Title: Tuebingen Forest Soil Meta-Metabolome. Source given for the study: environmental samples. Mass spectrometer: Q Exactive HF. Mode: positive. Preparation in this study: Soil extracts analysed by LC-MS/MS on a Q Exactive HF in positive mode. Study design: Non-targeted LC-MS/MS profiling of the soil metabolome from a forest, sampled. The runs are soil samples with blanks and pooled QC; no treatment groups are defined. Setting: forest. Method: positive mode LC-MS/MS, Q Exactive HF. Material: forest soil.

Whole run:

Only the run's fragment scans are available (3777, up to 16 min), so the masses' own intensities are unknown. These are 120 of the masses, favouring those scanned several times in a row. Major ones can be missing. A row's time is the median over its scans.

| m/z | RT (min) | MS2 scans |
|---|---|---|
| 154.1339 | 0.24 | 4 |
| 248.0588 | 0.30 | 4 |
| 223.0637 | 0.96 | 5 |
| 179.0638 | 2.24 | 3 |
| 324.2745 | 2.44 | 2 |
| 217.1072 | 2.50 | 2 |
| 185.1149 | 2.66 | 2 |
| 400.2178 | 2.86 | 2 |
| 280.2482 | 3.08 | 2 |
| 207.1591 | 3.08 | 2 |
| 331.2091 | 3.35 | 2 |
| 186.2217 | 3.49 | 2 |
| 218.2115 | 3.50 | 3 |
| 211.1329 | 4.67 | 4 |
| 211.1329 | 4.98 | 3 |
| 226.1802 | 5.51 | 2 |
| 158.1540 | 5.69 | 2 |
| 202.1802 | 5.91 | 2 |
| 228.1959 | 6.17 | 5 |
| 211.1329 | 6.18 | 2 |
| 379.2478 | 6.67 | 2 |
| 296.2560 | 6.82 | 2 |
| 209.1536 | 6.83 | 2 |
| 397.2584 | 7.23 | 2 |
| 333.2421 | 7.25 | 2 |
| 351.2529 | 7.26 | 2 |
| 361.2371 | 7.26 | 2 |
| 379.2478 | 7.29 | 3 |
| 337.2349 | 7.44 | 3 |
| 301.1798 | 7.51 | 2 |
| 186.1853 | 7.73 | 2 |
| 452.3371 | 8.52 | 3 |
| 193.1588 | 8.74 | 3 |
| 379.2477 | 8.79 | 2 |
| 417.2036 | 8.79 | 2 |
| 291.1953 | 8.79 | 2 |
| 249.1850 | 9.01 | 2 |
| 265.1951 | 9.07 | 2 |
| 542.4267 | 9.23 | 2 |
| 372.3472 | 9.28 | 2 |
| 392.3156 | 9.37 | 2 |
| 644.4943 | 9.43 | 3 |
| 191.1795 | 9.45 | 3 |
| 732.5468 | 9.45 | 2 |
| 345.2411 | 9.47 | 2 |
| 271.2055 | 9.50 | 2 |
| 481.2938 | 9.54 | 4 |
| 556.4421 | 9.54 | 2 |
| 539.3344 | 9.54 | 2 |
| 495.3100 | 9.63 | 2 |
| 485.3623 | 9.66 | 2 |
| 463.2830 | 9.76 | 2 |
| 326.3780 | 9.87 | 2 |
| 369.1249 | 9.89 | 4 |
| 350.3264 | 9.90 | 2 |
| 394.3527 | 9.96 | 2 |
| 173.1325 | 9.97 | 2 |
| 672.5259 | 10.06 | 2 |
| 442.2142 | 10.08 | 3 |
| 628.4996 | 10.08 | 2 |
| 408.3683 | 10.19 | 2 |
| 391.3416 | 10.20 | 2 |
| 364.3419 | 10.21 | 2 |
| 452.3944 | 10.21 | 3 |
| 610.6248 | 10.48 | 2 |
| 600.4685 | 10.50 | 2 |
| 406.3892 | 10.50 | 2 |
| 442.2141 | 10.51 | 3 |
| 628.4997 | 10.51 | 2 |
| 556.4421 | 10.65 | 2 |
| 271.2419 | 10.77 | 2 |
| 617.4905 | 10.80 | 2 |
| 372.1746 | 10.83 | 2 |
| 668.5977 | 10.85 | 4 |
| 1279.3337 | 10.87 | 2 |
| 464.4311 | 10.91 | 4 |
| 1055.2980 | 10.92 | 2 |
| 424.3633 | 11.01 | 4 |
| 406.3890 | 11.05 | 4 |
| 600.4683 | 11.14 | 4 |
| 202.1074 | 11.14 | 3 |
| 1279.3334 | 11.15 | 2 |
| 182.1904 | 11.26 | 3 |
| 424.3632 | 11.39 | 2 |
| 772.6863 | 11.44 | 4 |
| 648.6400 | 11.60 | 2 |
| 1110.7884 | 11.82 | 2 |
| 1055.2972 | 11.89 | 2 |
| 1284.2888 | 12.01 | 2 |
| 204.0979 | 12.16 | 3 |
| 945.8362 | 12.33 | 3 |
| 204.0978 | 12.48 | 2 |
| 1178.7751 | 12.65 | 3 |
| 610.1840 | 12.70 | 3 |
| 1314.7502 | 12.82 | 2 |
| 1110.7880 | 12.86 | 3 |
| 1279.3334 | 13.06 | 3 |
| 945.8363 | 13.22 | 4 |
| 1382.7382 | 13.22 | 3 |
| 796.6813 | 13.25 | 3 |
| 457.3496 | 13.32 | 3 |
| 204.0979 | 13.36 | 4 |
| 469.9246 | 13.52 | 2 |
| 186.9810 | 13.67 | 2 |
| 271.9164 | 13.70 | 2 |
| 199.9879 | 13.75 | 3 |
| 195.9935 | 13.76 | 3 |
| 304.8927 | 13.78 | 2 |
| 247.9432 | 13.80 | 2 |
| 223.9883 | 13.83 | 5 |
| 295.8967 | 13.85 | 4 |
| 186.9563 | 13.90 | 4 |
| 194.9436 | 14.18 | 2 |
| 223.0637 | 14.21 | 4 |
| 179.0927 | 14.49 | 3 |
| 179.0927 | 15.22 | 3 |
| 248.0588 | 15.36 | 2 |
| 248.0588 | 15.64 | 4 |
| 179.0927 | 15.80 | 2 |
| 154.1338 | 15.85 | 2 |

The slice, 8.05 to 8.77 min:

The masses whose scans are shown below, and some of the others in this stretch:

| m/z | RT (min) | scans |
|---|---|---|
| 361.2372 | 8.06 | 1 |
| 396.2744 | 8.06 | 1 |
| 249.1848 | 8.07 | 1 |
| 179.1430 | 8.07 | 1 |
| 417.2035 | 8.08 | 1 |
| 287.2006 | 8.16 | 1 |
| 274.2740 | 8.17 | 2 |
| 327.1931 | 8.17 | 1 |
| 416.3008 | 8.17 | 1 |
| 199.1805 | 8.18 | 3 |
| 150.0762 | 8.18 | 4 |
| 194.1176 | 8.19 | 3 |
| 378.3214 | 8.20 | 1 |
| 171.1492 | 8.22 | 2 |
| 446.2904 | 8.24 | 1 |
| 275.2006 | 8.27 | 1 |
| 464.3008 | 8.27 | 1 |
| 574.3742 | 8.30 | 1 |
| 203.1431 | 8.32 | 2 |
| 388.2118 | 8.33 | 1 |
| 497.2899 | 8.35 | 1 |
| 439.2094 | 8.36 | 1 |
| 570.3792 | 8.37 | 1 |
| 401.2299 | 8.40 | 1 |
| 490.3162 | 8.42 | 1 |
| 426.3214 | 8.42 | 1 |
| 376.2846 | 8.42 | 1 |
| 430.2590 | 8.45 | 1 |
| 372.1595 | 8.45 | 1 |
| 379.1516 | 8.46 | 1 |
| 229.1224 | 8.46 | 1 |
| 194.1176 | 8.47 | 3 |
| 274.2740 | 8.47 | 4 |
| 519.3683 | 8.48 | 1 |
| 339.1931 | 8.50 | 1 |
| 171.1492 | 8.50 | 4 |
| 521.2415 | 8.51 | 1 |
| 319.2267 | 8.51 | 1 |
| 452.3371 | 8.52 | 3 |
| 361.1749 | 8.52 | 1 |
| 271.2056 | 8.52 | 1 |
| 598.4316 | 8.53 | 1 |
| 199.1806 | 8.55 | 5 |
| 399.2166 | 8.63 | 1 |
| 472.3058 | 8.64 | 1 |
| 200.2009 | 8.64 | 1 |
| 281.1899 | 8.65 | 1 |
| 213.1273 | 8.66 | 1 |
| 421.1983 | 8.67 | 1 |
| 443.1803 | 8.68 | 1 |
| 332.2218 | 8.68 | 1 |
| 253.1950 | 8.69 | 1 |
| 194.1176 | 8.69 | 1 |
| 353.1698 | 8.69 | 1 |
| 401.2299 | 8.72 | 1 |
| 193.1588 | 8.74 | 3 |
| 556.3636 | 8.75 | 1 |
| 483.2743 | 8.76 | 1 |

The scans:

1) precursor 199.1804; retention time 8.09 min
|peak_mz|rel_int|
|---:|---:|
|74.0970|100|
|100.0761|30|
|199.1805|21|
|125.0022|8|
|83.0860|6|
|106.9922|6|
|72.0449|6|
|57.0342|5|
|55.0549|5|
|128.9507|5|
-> Likely formula C11H22N2O ([M+H]+, ion C11H23N2O+). Confidence 0.97.
Possible structures for C11H22N2O [M+H]+ (probability): 3-cyclohexyl-1,1-diethylurea, CCN(CC)C(=O)NC1CCCCC1 (0.45) | other (0.55)
Peaks: 199.1805: precursor | 100.0761: C5H10NO+ (C6H13N lost) | 83.0860: C6H11+ (C5H12N2O lost) | 74.0970: C4H12N+ (C7H11NO lost) | 72.0449: C3H6NO+ (C8H17N lost) | 57.0342: C3H5O+ (C8H18N2 lost) | 55.0549: C4H7+ (C7H16N2O lost)

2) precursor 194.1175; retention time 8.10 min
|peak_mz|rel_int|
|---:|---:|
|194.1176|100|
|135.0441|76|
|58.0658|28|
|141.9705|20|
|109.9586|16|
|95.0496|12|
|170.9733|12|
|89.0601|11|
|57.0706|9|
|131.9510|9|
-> The ion is C11H16NO2+. Confidence 0.96.
Peaks: 194.1176: precursor | 135.0441: C8H7O2+ (C3H9N lost) | 95.0496: C6H7O+ (C5H9NO lost) | 58.0658: C3H8N+ (C8H8O2 lost) | 57.0706: C4H9+ (C7H7NO2 lost)

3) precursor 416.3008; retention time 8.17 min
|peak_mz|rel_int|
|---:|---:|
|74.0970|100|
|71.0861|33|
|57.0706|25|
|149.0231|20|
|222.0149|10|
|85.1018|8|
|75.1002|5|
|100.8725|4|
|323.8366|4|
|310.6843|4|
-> The ion is C22H42NO6+. Confidence 0.92.
Peaks: 149.0231: C8H5O3+ | 85.1018: C6H13+ | 74.0970: C4H12N+ | 71.0861: C5H11+ | 57.0706: C4H9+

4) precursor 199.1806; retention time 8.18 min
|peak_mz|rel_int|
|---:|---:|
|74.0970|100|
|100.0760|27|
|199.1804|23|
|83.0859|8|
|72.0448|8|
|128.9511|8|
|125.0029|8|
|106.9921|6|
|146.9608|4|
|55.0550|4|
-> Likely formula C11H22N2O ([M+H]+, ion C11H23N2O+). Confidence 0.98. Class: Organic carbonic acids and derivatives.
Possible structures for C11H22N2O [M+H]+ (probability): 3-cyclohexyl-1,1-diethylurea, CCN(CC)C(=O)NC1CCCCC1 (0.45) | other (0.55)
Peaks: 199.1804: precursor | 100.0760: C5H10NO+ (C6H13N lost) | 83.0859: C6H11+ (C5H12N2O lost) | 74.0970: C4H12N+ (C7H11NO lost) | 72.0448: C3H6NO+ (C8H17N lost) | 55.0550: C4H7+ (C7H16N2O lost)

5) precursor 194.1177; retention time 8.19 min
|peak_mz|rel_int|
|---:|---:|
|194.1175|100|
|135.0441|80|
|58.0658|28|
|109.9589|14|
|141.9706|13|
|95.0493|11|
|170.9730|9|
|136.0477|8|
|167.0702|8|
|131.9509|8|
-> The ion is C11H16NO2+. Confidence 0.96.
Peaks: 194.1175: precursor | 135.0441: C8H7O2+ (C3H9N lost) | 95.0493: C6H7O+ (C5H9NO lost) | 58.0658: C3H8N+ (C8H8O2 lost)

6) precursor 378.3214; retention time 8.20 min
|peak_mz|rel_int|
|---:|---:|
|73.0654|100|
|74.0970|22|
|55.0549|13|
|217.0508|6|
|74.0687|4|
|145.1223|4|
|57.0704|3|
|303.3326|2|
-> Best ion formula, uncertain: C20H44NO5+. Confidence 0.64.
Peaks: 145.1223: C8H17O2+ | 74.0970: C4H12N+ | 73.0654: C4H9O+ | 55.0549: C4H7+

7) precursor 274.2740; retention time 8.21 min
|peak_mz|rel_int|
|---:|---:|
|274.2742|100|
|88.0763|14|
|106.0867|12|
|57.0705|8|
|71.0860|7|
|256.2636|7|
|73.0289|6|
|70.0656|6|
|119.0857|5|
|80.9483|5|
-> The ion is C16H36NO2+. Confidence 1.00.
Peaks: 274.2742: precursor | 256.2636: C16H34NO+ (H2O lost) | 73.0289: C3H5O2+ | 71.0860: C5H11+ | 57.0705: C4H9+

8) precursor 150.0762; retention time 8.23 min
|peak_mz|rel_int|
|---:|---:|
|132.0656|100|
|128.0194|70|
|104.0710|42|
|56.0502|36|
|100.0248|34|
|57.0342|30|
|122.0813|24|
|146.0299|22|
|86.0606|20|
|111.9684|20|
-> Likely formula C5H11NO4 ([M+H]+, ion C5H12NO4+). Confidence 0.94.
Peaks: 132.0656: C5H10NO3+ (H2O lost) | 122.0813: C4H12NO3+ (CO lost) | 104.0710: C4H10NO2+ (CH2O2 lost) | 86.0606: C4H8NO+ (CH2O2 + H2O lost) | 57.0342: C3H5O+ (C2H7NO3 lost) | 56.0502: C3H6N+ (C2H6O4 lost)

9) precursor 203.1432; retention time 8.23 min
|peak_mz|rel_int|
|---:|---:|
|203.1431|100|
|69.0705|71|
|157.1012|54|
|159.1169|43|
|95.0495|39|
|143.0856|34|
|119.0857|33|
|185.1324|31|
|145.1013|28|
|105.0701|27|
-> The ion is C14H19O+. Confidence 1.00.
Peaks: 203.1431: precursor | 185.1324: C14H17+ (H2O lost) | 159.1169: C12H15+ (C2H4O lost) | 157.1012: C12H13+ (C2H6O lost) | 145.1013: C11H13+ (C3H6O lost) | 143.0856: C11H11+ (C3H8O lost) | 119.0857: C9H11+ (C5H8O lost) | 105.0701: C8H9+ (C6H10O lost) | 95.0495: C6H7O+ (C8H12 lost) | 69.0705: C5H9+ (C9H10O lost)

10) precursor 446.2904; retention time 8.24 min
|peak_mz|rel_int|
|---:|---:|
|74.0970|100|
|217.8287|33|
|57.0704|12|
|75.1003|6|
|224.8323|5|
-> Best ion formula, uncertain: C26H40NO5+. Confidence 0.52.
Peaks: 74.0970: C4H12N+ | 57.0704: C4H9+

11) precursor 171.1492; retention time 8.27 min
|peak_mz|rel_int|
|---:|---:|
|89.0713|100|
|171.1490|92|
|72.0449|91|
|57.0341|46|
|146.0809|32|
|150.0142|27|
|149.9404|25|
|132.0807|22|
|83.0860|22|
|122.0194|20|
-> Likely formula C9H18N2O ([M+H]+, ion C9H19N2O+). Confidence 0.97.
Peaks: 171.1490: precursor | 89.0713: C3H9N2O+ (C6H10 lost) | 83.0860: C6H11+ (C3H8N2O lost) | 72.0449: C3H6NO+ (C6H13N lost) | 57.0341: C3H5O+ (C6H14N2 lost)

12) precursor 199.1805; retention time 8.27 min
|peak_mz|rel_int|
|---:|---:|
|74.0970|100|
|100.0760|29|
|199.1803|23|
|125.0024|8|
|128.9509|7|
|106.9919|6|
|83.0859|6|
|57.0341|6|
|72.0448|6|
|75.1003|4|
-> Likely formula C11H22N2O ([M+H]+, ion C11H23N2O+). Confidence 0.98.
Possible structures for C11H22N2O [M+H]+ (probability): 3-cyclohexyl-1,1-diethylurea, CCN(CC)C(=O)NC1CCCCC1 (0.45) | other (0.55)
Peaks: 199.1803: precursor | 100.0760: C5H10NO+ (C6H13N lost) | 83.0859: C6H11+ (C5H12N2O lost) | 74.0970: C4H12N+ (C7H11NO lost) | 72.0448: C3H6NO+ (C8H17N lost) | 57.0341: C3H5O+ (C8H18N2 lost)

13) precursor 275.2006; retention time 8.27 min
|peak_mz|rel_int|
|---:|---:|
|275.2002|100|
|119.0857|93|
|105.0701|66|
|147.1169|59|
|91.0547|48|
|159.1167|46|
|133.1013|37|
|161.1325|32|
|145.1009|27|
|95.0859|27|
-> The ion is C18H27O2+. Confidence 1.00.
Peaks: 275.2002: precursor | 161.1325: C12H17+ (C6H10O2 lost) | 159.1167: C12H15+ (C6H12O2 lost) | 147.1169: C11H15+ (C7H12O2 lost) | 145.1009: C11H13+ (C7H14O2 lost) | 133.1013: C10H13+ (C8H14O2 lost) | 119.0857: C9H11+ (C9H16O2 lost) | 105.0701: C8H9+ (C10H18O2 lost) | 95.0859: C7H11+ (C11H16O2 lost) | 91.0547: C7H7+ (C11H20O2 lost)

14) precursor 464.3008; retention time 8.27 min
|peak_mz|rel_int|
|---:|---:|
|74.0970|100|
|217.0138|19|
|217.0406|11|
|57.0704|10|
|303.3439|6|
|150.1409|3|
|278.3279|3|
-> Best ion formula, uncertain: C26H42NO6+. This ion alone may not settle the call. Confidence 0.79.
Peaks: 74.0970: C4H12N+ | 57.0704: C4H9+

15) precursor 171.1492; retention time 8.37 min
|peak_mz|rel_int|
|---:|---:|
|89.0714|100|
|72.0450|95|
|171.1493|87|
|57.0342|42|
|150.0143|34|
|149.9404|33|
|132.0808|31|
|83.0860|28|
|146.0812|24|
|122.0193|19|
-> Likely formula C9H18N2O ([M+H]+, ion C9H19N2O+). Confidence 0.97.
Peaks: 171.1493: precursor | 89.0714: C3H9N2O+ (C6H10 lost) | 83.0860: C6H11+ (C3H8N2O lost) | 72.0450: C3H6NO+ (C6H13N lost) | 57.0342: C3H5O+ (C6H14N2 lost)

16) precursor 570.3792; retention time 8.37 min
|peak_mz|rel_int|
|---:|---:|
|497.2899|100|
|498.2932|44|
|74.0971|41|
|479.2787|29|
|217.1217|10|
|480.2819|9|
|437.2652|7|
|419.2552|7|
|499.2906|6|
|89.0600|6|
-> Fragments with one fitting formula: 89.0600 C4H9O2+, 74.0971 C4H12N+.

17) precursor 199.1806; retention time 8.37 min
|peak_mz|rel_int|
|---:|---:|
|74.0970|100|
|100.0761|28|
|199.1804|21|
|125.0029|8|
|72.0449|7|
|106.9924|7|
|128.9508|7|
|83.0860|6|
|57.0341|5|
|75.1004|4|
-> Likely formula C11H22N2O ([M+H]+, ion C11H23N2O+). Confidence 0.97. Class: Organic carbonic acids and derivatives.
Possible structures for C11H22N2O [M+H]+ (probability): 3-cyclohexyl-1,1-diethylurea, CCN(CC)C(=O)NC1CCCCC1 (0.45) | other (0.55)
Peaks: 199.1804: precursor | 100.0761: C5H10NO+ (C6H13N lost) | 83.0860: C6H11+ (C5H12N2O lost) | 74.0970: C4H12N+ (C7H11NO lost) | 72.0449: C3H6NO+ (C8H17N lost) | 57.0341: C3H5O+ (C8H18N2 lost)

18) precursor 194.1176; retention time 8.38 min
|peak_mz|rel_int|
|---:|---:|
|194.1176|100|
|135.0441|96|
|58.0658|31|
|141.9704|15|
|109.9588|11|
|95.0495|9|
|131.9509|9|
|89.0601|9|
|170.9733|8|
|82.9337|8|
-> The ion is C11H16NO2+. Confidence 0.96.
Peaks: 194.1176: precursor | 135.0441: C8H7O2+ (C3H9N lost) | 95.0495: C6H7O+ (C5H9NO lost) | 58.0658: C3H8N+ (C8H8O2 lost)

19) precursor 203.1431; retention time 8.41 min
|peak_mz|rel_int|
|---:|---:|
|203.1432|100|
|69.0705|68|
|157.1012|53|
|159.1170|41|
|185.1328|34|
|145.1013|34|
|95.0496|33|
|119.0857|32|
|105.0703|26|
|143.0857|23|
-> The ion is C14H19O+. Confidence 1.00.
Peaks: 203.1432: precursor | 185.1328: C14H17+ (H2O lost) | 159.1170: C12H15+ (C2H4O lost) | 157.1012: C12H13+ (C2H6O lost) | 145.1013: C11H13+ (C3H6O lost) | 143.0857: C11H11+ (C3H8O lost) | 119.0857: C9H11+ (C5H8O lost) | 105.0703: C8H9+ (C6H10O lost) | 95.0496: C6H7O+ (C8H12 lost) | 69.0705: C5H9+ (C9H10O lost)

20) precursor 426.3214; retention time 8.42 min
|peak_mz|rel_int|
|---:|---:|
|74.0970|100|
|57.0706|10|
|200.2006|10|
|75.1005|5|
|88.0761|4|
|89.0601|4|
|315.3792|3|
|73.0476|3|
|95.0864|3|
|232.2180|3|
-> The ion is C24H44NO5+. Confidence 0.99.
Peaks: 200.2006: C12H26NO+ | 57.0706: C4H9+

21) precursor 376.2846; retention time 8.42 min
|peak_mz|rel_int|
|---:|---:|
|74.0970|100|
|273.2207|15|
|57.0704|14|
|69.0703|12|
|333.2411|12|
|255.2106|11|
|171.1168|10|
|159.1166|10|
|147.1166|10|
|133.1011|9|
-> The ion is C23H38NO3+. Confidence 0.99.
Peaks: 255.2106: C19H27+ (C4H11NO3 lost) | 171.1168: C13H15+ | 159.1166: C12H15+ | 147.1166: C11H15+ | 133.1011: C10H13+ | 74.0970: C4H12N+ | 69.0703: C5H9+ | 57.0704: C4H9+

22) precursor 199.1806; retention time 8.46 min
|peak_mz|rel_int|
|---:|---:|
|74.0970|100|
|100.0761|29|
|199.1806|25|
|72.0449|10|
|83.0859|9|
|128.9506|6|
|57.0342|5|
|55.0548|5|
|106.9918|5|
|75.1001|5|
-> Likely formula C11H22N2O ([M+H]+, ion C11H23N2O+). Confidence 0.96. Class: Organic carbonic acids and derivatives.
Possible structures for C11H22N2O [M+H]+ (probability): 3-cyclohexyl-1,1-diethylurea, CCN(CC)C(=O)NC1CCCCC1 (0.45) | other (0.55)
Peaks: 199.1806: precursor | 100.0761: C5H10NO+ (C6H13N lost) | 83.0859: C6H11+ (C5H12N2O lost) | 74.0970: C4H12N+ (C7H11NO lost) | 72.0449: C3H6NO+ (C8H17N lost) | 57.0342: C3H5O+ (C8H18N2 lost) | 55.0548: C4H7+ (C7H16N2O lost)

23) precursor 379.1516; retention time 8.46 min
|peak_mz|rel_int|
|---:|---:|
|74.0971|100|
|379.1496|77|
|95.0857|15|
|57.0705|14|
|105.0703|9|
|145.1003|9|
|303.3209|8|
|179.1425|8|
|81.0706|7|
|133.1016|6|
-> Fragments with one fitting formula: 133.1016 C10H13+, 105.0703 C8H9+, 95.0857 C7H11+, 74.0971 C4H12N+.

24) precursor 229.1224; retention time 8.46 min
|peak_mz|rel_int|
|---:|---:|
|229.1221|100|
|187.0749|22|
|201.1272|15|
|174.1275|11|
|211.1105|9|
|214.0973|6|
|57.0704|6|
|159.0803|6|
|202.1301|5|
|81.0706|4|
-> Likely formula C15H16O2 ([M+H]+, ion C15H17O2+). Confidence 0.87.
Possible structures for C15H16O2 [M+H]+ (probability): Mansonone C, CC1=Cc2c(C(C)C)ccc(C)c2C(=O)C1=O (0.46) | 1,4-dimethyl-3-oxo-6-propan-2-ylindene-5-carbaldehyde, CC1=CC(=O)c2c1cc(C(C)C)c(C=O)c2C (0.07) | C=CCC1Cc2cc3c(cc2OC1=O)CCC3 (0.04) | Stahlianthusone, CC1=CC(=O)c2c(C)ccc(C(C)C)c2C1=O (0.04) | other (0.39)
Peaks: 229.1221: precursor | 201.1272: C14H17O+ (CO lost) | 187.0749: C12H11O2+ (C3H6 lost) | 159.0803: C11H11O+ (C4H6O lost) | 81.0706: C6H9+ (C9H8O2 lost) | 57.0704: C4H9+ (C11H8O2 lost)

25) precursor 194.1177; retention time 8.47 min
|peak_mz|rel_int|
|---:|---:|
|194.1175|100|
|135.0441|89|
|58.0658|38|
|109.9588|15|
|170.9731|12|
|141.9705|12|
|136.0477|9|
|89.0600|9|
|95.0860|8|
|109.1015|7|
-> The ion is C11H16NO2+. Confidence 0.96.
Peaks: 194.1175: precursor | 135.0441: C8H7O2+ (C3H9N lost) | 109.1015: C8H13+ (C3H3NO2 lost) | 95.0860: C7H11+ (C4H5NO2 lost) | 58.0658: C3H8N+ (C8H8O2 lost)

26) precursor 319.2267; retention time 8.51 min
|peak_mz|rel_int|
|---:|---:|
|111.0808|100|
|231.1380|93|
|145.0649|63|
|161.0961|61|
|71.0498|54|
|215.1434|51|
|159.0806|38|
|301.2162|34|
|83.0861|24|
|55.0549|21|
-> The ion is C20H31O3+. Confidence 0.99.
Peaks: 301.2162: C20H29O2+ (H2O lost) | 231.1380: C15H19O2+ (C5H12O lost) | 215.1434: C15H19O+ (C5H12O2 lost) | 161.0961: C11H13O+ (C9H18O2 lost) | 159.0806: C11H11O+ (C9H20O2 lost) | 145.0649: C10H9O+ (C10H22O2 lost) | 111.0808: C7H11O+ | 83.0861: C6H11+ | 71.0498: C4H7O+ | 55.0549: C4H7+

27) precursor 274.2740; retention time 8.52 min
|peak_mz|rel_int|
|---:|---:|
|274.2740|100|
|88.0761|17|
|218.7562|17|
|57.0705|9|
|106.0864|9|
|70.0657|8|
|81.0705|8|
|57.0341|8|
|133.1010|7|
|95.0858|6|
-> The ion is C16H36NO2+. Confidence 1.00.
Peaks: 274.2740: precursor | 95.0858: C7H11+ | 81.0705: C6H9+ | 57.0705: C4H9+ | 57.0341: C3H5O+

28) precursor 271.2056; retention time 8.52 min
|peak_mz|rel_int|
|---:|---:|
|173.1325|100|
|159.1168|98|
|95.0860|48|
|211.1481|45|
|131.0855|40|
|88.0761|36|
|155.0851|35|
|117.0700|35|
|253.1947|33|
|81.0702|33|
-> The ion is C19H27O+. Confidence 1.00.
Peaks: 253.1947: C19H25+ (H2O lost) | 211.1481: C16H19+ (C3H8O lost) | 173.1325: C13H17+ (C6H10O lost) | 159.1168: C12H15+ (C7H12O lost) | 155.0851: C12H11+ (C7H16O lost) | 131.0855: C10H11+ (C9H16O lost) | 117.0700: C9H9+ (C10H18O lost) | 95.0860: C7H11+ (C12H16O lost) | 81.0702: C6H9+ (C13H18O lost)

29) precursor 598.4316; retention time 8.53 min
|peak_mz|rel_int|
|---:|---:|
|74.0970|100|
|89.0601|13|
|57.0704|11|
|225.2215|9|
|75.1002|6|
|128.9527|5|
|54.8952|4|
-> Ranked ion formulas (unconfirmed): C33H60NO8+ 0.78. If C33H60NO8+: fragment formulas: 225.2215 C15H29O+, 74.0970 C4H12N+, 57.0704 C4H9+.

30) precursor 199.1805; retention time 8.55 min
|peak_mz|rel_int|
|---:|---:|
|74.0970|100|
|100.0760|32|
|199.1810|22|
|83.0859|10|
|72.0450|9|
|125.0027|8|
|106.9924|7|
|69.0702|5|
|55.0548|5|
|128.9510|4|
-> Likely formula C11H22N2O ([M+H]+, ion C11H23N2O+). Confidence 0.97. Class: Organic carbonic acids and derivatives.
Possible structures for C11H22N2O [M+H]+ (probability): 3-cyclohexyl-1,1-diethylurea, CCN(CC)C(=O)NC1CCCCC1 (0.45) | other (0.55)
Peaks: 199.1810: precursor | 100.0760: C5H10NO+ (C6H13N lost) | 83.0859: C6H11+ (C5H12N2O lost) | 74.0970: C4H12N+ (C7H11NO lost) | 72.0450: C3H6NO+ (C8H17N lost) | 69.0702: C5H9+ (C6H14N2O lost) | 55.0548: C4H7+ (C7H16N2O lost)

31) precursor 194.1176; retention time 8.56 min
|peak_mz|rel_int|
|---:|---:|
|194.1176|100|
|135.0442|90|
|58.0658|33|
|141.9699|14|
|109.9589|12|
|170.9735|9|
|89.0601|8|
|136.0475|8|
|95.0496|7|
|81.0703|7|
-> The ion is C11H16NO2+. Confidence 0.96.
Peaks: 194.1176: precursor | 135.0442: C8H7O2+ (C3H9N lost) | 95.0496: C6H7O+ (C5H9NO lost) | 81.0703: C6H9+ (C5H7NO2 lost) | 58.0658: C3H8N+ (C8H8O2 lost)

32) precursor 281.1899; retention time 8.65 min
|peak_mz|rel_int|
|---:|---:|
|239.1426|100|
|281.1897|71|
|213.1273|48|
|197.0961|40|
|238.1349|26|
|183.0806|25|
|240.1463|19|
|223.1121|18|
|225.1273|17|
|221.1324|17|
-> The ion is C20H25O+. Confidence 1.00.
Peaks: 281.1897: precursor | 239.1426: C17H19O+ (C3H6 lost) | 238.1349: C17H18O+• | 225.1273: C16H17O+ (C4H8 lost) | 223.1121: C16H15O+ (C4H10 lost) | 221.1324: C17H17+ (C3H8O lost) | 213.1273: C15H17O+ (C5H8 lost) | 197.0961: C14H13O+ (C6H12 lost) | 183.0806: C13H11O+ (C7H14 lost)

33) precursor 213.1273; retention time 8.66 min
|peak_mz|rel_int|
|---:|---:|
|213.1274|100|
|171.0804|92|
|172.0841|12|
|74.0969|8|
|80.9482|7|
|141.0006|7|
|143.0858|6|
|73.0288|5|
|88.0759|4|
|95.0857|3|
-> The ion is C15H17O+. Possibly formed in the source. Confidence 0.95.
Peaks: 213.1274: precursor | 171.0804: C12H11O+ (C3H6 lost) | 143.0858: C11H11+ (C4H6O lost)

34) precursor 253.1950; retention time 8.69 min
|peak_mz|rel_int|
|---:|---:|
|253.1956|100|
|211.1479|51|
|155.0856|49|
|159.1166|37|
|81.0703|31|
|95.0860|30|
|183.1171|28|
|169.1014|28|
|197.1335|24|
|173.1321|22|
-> The ion is C19H25+. Confidence 1.00.
Peaks: 253.1956: precursor | 211.1479: C16H19+ (C3H6 lost) | 197.1335: C15H17+ (C4H8 lost) | 183.1171: C14H15+ (C5H10 lost) | 173.1321: C13H17+ (C6H8 lost) | 169.1014: C13H13+ (C6H12 lost) | 159.1166: C12H15+ (C7H10 lost) | 155.0856: C12H11+ (C7H14 lost) | 95.0860: C7H11+ (C12H14 lost) | 81.0703: C6H9+ (C13H16 lost)

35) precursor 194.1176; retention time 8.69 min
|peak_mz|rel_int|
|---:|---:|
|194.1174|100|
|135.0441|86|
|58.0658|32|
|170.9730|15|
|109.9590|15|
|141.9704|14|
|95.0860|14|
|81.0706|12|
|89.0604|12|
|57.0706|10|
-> The ion is C11H16NO2+. Confidence 0.96.
Peaks: 194.1174: precursor | 135.0441: C8H7O2+ (C3H9N lost) | 95.0860: C7H11+ (C4H5NO2 lost) | 81.0706: C6H9+ (C5H7NO2 lost) | 58.0658: C3H8N+ (C8H8O2 lost) | 57.0706: C4H9+ (C7H7NO2 lost)

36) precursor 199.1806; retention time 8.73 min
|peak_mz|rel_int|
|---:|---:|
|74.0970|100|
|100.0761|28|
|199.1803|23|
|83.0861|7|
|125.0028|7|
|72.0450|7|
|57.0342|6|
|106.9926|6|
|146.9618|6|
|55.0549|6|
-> Likely formula C11H22N2O ([M+H]+, ion C11H23N2O+). Confidence 0.97.
Possible structures for C11H22N2O [M+H]+ (probability): 3-cyclohexyl-1,1-diethylurea, CCN(CC)C(=O)NC1CCCCC1 (0.45) | other (0.55)
Peaks: 199.1803: precursor | 100.0761: C5H10NO+ (C6H13N lost) | 83.0861: C6H11+ (C5H12N2O lost) | 74.0970: C4H12N+ (C7H11NO lost) | 72.0450: C3H6NO+ (C8H17N lost) | 57.0342: C3H5O+ (C8H18N2 lost) | 55.0549: C4H7+ (C7H16N2O lost)

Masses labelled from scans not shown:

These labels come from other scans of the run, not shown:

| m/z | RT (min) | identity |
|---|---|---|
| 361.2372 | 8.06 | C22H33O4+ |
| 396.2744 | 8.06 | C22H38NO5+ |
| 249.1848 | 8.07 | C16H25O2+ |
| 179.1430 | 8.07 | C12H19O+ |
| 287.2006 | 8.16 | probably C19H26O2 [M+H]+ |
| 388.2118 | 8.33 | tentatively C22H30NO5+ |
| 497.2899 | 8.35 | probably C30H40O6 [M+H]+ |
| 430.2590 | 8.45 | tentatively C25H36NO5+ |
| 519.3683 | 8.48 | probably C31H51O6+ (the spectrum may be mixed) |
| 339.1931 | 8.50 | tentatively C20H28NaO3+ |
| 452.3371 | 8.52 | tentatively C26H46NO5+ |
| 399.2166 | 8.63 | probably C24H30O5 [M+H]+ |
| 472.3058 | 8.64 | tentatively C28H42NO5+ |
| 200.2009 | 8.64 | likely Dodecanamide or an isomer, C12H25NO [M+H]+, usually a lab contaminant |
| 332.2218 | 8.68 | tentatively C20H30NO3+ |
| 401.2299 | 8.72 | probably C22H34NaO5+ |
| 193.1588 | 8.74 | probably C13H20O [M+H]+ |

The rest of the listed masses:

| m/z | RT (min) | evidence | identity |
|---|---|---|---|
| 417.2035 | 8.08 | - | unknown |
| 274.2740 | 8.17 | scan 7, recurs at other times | C16H36NO2+ (perhaps background, or a peak's tail) |
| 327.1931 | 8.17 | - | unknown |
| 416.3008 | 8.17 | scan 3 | C22H42NO6+ |
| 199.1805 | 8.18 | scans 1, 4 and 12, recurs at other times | probably C11H22N2O [M+H]+ (perhaps background, or a peak's tail) |
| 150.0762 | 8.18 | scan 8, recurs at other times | probably C5H11NO4 [M+H]+ (perhaps background, or a peak's tail) |
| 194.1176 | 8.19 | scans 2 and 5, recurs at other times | C11H16NO2+ (perhaps background, or a peak's tail) |
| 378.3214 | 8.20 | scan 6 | tentatively C20H44NO5+ |
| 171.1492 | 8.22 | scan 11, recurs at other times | probably C9H18N2O [M+H]+ (perhaps background, or a peak's tail) |
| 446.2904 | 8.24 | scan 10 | tentatively C26H40NO5+ |
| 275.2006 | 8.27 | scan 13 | C18H27O2+ |
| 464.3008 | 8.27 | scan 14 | tentatively C26H42NO6+ |
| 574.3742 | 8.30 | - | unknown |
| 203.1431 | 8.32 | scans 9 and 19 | C14H19O+ |
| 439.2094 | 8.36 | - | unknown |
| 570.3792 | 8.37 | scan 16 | unknown |
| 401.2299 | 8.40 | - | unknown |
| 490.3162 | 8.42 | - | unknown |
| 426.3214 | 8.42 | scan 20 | C24H44NO5+ |
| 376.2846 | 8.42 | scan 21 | C23H38NO3+ |
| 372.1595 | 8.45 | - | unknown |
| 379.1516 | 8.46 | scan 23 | unknown |
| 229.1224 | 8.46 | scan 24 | probably C15H16O2 [M+H]+ |
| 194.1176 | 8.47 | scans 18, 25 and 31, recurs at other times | C11H16NO2+ (perhaps background, or a peak's tail) |
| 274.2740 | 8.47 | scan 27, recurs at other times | C16H36NO2+ (perhaps background, or a peak's tail) |
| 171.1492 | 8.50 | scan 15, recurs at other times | probably C9H18N2O [M+H]+ (perhaps background, or a peak's tail) |
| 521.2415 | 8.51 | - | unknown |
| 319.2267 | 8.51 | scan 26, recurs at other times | C20H31O3+ (perhaps background, or a peak's tail) |
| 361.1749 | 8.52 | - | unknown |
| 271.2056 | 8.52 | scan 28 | C19H27O+ |
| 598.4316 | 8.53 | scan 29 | unknown |
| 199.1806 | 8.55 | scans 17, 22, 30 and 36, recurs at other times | probably C11H22N2O [M+H]+ (perhaps background, or a peak's tail) |
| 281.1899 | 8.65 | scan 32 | C20H25O+ |
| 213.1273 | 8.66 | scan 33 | probably C15H17O+ |
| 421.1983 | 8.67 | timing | probably [M+Na]+ of the molecule that gives 399.2166 (C24H30O5) |
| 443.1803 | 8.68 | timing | probably [M+2Na-H]+ of the molecule that gives 399.2166 (C24H30O5) |
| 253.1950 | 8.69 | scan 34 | C19H25+ |
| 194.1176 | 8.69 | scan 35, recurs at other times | C11H16NO2+ (perhaps background, or a peak's tail) |
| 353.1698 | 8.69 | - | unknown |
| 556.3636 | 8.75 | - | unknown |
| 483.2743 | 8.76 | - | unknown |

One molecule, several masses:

- At 8.63 min, 3 masses probably come from one molecule, C24H30O5: 399.2166 [M+H]+, 421.1983 [M+Na]+ and 443.1803 [M+2Na-H]+.